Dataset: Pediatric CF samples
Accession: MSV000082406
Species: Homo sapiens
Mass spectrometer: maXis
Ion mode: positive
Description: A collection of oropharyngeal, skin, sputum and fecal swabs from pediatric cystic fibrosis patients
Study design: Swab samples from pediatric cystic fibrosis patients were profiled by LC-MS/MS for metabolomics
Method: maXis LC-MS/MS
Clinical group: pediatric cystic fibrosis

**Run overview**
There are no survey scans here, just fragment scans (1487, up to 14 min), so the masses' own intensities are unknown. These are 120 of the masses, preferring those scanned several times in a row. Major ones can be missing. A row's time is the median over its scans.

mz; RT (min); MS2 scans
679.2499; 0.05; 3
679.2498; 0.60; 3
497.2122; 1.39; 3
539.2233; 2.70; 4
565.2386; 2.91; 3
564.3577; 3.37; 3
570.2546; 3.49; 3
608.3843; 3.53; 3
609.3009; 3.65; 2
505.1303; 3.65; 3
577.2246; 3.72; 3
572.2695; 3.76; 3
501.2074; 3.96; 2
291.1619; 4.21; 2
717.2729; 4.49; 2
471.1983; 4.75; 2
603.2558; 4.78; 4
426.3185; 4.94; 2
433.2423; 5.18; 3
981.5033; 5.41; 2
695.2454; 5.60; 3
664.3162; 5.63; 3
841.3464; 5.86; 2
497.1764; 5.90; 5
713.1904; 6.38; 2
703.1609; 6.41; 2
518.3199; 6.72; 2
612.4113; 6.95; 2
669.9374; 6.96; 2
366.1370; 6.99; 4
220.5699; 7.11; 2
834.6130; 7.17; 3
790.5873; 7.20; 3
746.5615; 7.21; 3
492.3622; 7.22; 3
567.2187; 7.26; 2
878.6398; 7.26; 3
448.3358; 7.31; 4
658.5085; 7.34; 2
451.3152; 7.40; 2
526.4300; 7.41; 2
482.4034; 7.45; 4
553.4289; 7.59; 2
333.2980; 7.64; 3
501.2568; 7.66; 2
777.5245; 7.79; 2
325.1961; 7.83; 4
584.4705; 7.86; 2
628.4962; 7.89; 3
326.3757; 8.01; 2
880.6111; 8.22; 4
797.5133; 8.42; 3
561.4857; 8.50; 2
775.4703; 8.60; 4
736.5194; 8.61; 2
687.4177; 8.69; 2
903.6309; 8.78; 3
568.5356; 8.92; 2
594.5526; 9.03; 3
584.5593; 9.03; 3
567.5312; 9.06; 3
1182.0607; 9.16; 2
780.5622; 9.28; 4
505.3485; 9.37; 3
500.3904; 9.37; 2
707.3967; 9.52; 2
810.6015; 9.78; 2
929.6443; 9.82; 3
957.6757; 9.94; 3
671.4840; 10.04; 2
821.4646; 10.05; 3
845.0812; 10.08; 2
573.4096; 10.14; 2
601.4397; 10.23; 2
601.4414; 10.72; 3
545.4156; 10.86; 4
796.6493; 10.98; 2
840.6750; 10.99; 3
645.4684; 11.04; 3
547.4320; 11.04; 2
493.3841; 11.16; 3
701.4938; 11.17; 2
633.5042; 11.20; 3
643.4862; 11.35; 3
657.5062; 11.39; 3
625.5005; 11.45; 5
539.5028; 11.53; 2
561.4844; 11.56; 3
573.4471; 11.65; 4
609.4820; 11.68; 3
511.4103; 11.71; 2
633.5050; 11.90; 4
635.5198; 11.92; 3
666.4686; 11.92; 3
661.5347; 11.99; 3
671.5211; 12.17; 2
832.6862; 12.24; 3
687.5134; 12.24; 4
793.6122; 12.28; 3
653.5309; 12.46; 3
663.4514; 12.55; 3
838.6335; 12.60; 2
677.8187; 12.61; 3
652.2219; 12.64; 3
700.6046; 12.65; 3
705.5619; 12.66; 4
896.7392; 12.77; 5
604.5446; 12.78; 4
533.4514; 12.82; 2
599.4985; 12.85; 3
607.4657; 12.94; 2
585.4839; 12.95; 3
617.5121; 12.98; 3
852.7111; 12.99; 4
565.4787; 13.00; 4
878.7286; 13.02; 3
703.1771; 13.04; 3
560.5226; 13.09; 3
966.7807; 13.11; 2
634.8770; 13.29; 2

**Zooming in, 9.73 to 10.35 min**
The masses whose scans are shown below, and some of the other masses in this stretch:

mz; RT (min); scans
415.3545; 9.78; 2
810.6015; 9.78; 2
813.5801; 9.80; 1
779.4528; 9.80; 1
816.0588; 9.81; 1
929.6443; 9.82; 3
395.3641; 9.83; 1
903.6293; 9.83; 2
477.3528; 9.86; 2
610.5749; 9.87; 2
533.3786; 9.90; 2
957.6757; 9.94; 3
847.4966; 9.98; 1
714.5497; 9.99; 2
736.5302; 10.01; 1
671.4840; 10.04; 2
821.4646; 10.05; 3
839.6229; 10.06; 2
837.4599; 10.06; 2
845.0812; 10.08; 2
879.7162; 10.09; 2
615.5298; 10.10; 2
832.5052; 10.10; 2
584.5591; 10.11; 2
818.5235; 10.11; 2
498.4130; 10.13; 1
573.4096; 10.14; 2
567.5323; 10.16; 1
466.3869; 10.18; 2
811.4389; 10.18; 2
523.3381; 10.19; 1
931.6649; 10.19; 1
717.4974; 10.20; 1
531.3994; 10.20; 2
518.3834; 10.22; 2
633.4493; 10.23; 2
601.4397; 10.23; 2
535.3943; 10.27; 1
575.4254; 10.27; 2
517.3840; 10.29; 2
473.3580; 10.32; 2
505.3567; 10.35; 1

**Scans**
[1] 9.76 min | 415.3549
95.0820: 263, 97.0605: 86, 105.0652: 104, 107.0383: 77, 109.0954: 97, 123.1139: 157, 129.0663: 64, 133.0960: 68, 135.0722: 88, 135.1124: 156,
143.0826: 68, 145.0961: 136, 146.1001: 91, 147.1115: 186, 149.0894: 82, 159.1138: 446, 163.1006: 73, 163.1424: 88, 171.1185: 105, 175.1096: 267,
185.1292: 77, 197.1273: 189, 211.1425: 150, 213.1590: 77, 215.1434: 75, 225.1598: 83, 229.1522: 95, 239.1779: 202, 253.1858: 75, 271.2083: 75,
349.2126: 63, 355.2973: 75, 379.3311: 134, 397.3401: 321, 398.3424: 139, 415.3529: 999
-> Small ions: 145.0961 C6H13N2O2+, 135.1124 C5H15N2O2+, 133.0960 C5H13N2O2+, 105.0652 C3H9N2O2+.

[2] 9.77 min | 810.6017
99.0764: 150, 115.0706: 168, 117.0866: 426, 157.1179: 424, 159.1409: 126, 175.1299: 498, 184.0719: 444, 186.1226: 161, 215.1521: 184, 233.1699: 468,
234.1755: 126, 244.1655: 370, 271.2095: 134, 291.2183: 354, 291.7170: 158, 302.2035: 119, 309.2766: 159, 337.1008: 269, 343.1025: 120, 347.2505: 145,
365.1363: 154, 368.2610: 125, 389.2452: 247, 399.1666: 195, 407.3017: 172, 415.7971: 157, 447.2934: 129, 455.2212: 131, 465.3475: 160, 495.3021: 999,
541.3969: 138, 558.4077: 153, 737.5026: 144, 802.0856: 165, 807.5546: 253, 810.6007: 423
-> Ion formula probably C46H85NO8P+. This scan alone may not settle the call.

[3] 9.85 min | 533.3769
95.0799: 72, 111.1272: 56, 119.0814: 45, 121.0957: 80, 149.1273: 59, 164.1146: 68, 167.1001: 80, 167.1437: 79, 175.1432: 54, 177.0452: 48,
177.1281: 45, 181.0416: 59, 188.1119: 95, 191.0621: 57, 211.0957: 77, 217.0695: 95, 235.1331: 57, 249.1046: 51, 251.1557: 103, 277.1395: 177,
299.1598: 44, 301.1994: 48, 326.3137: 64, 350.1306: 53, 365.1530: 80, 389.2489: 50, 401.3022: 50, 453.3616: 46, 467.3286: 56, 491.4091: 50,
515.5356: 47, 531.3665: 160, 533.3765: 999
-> Small ions: 149.1273 C6H17N2O2+, 119.0814 C4H11N2O2+.

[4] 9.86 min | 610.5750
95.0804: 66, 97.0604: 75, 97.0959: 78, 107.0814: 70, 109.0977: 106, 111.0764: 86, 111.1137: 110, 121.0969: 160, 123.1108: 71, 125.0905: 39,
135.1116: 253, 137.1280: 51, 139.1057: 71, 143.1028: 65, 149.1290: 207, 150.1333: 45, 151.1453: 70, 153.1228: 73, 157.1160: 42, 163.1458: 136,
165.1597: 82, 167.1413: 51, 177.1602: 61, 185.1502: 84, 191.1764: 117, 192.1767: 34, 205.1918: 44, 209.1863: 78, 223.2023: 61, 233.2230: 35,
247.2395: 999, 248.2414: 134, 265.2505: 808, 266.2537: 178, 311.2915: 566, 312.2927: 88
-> The ion is C38H76NO4+. Much of the strong signal is not assigned to this ion.

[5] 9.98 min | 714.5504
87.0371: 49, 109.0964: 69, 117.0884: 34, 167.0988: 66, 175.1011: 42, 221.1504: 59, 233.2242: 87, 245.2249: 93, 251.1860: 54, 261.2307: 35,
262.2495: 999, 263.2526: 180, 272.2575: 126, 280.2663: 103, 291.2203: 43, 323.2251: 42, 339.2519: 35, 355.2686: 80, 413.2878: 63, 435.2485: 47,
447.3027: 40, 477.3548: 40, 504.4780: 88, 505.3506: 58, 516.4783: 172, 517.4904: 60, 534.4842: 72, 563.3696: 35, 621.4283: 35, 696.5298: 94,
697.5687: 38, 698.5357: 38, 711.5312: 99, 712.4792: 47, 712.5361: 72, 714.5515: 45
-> Ion formula probably C40H76NO9+. Much of the strong signal is not assigned to this ion.

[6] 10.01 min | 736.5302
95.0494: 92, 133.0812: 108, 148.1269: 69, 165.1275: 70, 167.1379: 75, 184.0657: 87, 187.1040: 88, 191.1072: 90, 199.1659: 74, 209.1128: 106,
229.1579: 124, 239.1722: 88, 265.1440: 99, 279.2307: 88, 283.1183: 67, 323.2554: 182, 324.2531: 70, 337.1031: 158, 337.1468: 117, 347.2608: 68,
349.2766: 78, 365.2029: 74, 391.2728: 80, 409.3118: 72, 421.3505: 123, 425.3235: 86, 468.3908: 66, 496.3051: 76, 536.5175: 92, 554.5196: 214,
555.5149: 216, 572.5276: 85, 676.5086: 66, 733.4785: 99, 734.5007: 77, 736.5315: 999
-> A weak lead: HexCer 34:2;O3, C40H75NO9, [M+Na]+. This ion alone may not settle the call.
Peaks: 736.5315: C40H75NNaO9+ (precursor); 676.5086: C38H71NNaO7+ loss of C2H4O2; 555.5149: C38H67O2+; 468.3908: C30H53NaO2+•; 421.3505: C23H49O6+; 349.2766: C25H35N+•; 347.2608: C25H33N+•; 324.2531: C19H34NO3+; 283.1183: C14H19O6+; 279.2307: C18H31O2+; 265.1440: C15H21O4+; 229.1579: C16H21O+; 165.1275: C11H17O+; 95.0494: C6H7O+

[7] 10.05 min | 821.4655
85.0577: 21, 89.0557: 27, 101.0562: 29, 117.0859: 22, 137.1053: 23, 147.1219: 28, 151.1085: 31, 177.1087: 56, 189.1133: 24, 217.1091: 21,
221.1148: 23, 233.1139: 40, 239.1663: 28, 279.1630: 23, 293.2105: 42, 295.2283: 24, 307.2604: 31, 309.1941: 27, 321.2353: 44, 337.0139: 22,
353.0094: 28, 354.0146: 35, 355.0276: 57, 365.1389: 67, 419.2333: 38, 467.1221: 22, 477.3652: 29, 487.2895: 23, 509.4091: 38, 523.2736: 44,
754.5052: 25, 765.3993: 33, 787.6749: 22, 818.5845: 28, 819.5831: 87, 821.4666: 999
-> Ion formula probably C42H70NaO14+. This scan alone may not settle the call.

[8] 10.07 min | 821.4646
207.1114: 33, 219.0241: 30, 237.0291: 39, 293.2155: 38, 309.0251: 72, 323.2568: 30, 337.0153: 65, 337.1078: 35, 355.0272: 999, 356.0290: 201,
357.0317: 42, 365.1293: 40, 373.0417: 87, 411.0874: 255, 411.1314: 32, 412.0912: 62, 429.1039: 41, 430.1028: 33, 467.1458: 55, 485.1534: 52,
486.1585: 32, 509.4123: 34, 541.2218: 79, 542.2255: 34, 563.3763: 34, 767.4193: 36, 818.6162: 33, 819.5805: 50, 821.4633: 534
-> Ion formula probably C42H70NaO14+. This scan alone may not settle the call.
Peaks: 821.4633: C42H70NaO14+ (precursor); 541.2218: C24H38NaO12+; 411.0874: C16H20NaO11+; 337.0153: C12H10NaO10+

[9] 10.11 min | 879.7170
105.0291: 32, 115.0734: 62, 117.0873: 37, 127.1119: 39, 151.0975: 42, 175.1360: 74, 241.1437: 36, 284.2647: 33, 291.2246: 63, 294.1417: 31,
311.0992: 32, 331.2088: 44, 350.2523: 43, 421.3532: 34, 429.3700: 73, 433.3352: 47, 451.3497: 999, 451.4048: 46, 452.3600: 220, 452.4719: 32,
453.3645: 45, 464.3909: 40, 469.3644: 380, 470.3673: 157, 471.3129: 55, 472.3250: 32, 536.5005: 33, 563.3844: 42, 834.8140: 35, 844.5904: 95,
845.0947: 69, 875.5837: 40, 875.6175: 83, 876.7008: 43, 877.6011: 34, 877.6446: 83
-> Ion formula probably C58H96NaO4+. This ion alone may not settle the call. Much of the strong signal is not assigned to this ion.

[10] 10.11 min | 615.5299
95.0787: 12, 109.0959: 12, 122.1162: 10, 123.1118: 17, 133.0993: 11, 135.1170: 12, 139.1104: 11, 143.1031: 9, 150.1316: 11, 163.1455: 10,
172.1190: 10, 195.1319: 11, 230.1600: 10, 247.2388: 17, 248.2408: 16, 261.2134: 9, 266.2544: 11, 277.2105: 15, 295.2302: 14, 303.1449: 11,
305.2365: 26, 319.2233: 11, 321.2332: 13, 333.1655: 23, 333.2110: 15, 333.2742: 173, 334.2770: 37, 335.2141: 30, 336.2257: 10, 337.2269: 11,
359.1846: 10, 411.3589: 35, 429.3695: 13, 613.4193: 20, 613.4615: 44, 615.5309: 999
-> Ion formula probably C38H72NaO4+.
Peaks: 615.5309: C38H72NaO4+ (precursor); 429.3695: C27H50NaO2+; 411.3589: C27H48NaO+; 333.2742: C20H38NaO2+; 319.2233: C18H32NaO3+; 139.1104: C9H15O+; 135.1170: C10H15+
Chance of each structure for C38H72O4 [M+Na]+: ethyl (E)-18-octadecanoyloxyoctadec-9-enoate, CCCCCCCCCCCCCCCCCC(=O)OCCCCCCCCC=CCCCCCCCC(=O)OCC, p=0.25; 2-[(Z)-octadec-9-enoyl]oxyethyl octadecanoate, CCCCCCCCC=CCCCCCCCC(=O)OCCOC(=O)CCCCCCCCCCCCCCCCC, p=0.08; not listed, p=0.67

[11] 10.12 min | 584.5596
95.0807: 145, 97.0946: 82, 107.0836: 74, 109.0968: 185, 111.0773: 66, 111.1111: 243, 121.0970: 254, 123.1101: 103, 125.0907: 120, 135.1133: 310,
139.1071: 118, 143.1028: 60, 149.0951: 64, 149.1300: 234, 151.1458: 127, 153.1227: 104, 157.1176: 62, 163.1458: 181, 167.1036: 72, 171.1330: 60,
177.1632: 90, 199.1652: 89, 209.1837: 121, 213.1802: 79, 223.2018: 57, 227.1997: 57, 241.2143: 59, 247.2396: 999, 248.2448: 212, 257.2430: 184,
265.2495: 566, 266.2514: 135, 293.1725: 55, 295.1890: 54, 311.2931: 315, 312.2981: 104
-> Likely formula C36H70O4 ([M+NH4]+, ion C36H74NO4+). Much of the strong signal is not assigned to this ion.

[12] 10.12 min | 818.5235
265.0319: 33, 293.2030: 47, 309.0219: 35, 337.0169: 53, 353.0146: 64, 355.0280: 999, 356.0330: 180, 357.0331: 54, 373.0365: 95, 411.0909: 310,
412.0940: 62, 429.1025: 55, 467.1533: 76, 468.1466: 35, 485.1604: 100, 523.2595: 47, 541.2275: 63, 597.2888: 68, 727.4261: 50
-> Ion formula probably C42H76NO14+. This ion alone may not settle the call.
Peaks: 429.1025: C18H21O12+; 411.0909: C18H19O11+; 355.0280: C14H11O11+; 353.0146: C14H9O11+; 337.0169: C14H9O10+

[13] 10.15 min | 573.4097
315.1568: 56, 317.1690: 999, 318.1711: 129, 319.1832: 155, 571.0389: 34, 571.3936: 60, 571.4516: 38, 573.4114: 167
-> Ion formula probably C33H58NaO6+. This scan alone may not settle the call. Much of the strong signal is not assigned to this ion.

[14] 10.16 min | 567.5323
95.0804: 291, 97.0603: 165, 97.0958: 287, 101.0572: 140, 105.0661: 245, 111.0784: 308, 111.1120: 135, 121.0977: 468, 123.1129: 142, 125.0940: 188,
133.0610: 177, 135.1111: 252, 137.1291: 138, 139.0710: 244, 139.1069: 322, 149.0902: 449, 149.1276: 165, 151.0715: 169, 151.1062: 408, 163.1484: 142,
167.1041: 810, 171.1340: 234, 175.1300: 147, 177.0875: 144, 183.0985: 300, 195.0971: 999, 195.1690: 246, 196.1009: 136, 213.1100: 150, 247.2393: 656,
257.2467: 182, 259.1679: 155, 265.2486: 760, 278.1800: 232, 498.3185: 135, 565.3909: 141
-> Comes out with scan 11, and the two masses fit one molecule, C36H70O4, as [M+NH4]+ there and [M+H]+ here. The ion is then C36H71O4+.

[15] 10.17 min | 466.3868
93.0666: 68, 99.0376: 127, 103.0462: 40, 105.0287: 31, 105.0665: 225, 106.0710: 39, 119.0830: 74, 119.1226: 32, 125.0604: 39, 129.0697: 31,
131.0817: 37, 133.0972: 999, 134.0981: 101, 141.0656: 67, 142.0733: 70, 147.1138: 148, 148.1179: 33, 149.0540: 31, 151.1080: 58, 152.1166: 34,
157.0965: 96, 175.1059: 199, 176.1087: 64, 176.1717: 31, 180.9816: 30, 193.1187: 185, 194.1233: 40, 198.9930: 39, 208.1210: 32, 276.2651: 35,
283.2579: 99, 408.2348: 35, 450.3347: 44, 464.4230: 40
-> Ion formula probably C28H52NO4+. This scan alone may not settle the call. Much of the strong signal is not assigned to this ion.

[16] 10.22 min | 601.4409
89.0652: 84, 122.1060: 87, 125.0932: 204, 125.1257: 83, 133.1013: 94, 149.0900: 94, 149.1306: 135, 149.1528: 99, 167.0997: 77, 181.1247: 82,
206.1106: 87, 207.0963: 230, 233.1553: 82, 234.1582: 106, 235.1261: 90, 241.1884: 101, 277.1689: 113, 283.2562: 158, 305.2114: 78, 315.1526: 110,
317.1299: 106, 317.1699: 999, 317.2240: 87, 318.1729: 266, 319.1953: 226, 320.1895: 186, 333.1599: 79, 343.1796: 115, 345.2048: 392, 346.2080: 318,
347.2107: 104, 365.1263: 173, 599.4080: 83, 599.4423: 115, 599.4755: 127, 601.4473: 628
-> Ion formula probably C37H61O6+. This scan alone may not settle the call. Much of the strong signal is not assigned to this ion.

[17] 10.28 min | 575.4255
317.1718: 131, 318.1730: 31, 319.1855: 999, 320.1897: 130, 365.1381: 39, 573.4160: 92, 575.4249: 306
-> Ion formula probably C33H60NaO6+.
Peaks: 575.4249: C33H60NaO6+ (precursor); 319.1855: C17H28NaO4+; 317.1718: C17H26NaO4+

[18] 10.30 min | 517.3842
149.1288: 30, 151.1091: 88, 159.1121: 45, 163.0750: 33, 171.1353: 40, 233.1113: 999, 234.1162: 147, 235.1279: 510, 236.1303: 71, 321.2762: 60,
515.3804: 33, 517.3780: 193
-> Ion formula probably C30H54NaO5+. This ion alone may not settle the call. Much of the strong signal is not assigned to this ion.

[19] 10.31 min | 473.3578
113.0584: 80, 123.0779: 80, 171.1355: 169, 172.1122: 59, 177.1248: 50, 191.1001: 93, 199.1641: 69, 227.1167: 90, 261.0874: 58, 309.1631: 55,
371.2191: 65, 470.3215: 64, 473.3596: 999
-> Ion formula probably C28H50NaO4+. This ion alone may not settle the call.

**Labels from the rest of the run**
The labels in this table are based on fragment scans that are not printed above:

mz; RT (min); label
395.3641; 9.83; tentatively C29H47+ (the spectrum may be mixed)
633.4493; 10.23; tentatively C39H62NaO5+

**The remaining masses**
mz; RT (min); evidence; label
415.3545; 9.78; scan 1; unlabelled
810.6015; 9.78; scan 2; tentatively C46H85NO8P+
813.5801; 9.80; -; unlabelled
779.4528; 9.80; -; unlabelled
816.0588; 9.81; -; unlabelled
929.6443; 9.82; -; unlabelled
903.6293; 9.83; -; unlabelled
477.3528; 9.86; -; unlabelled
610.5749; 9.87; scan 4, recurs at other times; probably C38H76NO4+ (the spectrum may be mixed) (perhaps background, or a peak's tail)
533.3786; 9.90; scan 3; unlabelled
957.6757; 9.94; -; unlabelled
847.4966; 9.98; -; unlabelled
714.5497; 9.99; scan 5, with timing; probably [M+H]+ of the molecule that gives 736.5302 (tentatively HexCer 34:2;O3)
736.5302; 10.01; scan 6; tentatively HexCer 34:2;O3, C40H75NO9 [M+Na]+
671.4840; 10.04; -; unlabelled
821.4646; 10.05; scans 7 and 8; tentatively C42H70NaO14+
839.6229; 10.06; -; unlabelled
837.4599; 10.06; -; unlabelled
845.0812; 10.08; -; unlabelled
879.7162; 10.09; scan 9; tentatively C58H96NaO4+ (the spectrum may be mixed)
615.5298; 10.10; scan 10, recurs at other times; tentatively C38H72NaO4+ (perhaps background, or a peak's tail)
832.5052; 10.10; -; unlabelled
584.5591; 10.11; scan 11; probably C36H70O4 [M+NH4]+ (the spectrum may be mixed)
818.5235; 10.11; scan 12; tentatively C42H76NO14+
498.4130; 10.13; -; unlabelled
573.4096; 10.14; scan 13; tentatively C33H58NaO6+ (the spectrum may be mixed)
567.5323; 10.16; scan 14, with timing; probably [M+H]+ of the molecule that gives 584.5591 (C36H70O4)
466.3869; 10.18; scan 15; tentatively C28H52NO4+ (the spectrum may be mixed)
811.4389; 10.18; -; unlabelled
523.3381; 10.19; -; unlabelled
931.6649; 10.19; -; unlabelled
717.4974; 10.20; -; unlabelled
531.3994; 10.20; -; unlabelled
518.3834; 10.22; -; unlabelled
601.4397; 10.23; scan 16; tentatively C37H61O6+ (the spectrum may be mixed)
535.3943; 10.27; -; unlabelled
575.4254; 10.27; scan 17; tentatively C33H60NaO6+
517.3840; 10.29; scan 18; tentatively C30H54NaO5+ (the spectrum may be mixed)
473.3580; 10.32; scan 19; tentatively C28H50NaO4+
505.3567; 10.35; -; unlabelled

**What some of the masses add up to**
- At 10.01 min, 2 masses probably come from one molecule, tentatively HexCer 34:2;O3 (C40H75NO9): 736.5302 [M+Na]+ and 714.5497 [M+H]+.
- At 10.11 min, 2 masses probably come from one molecule, C36H70O4: 584.5591 [M+NH4]+ and 567.5323 [M+H]+.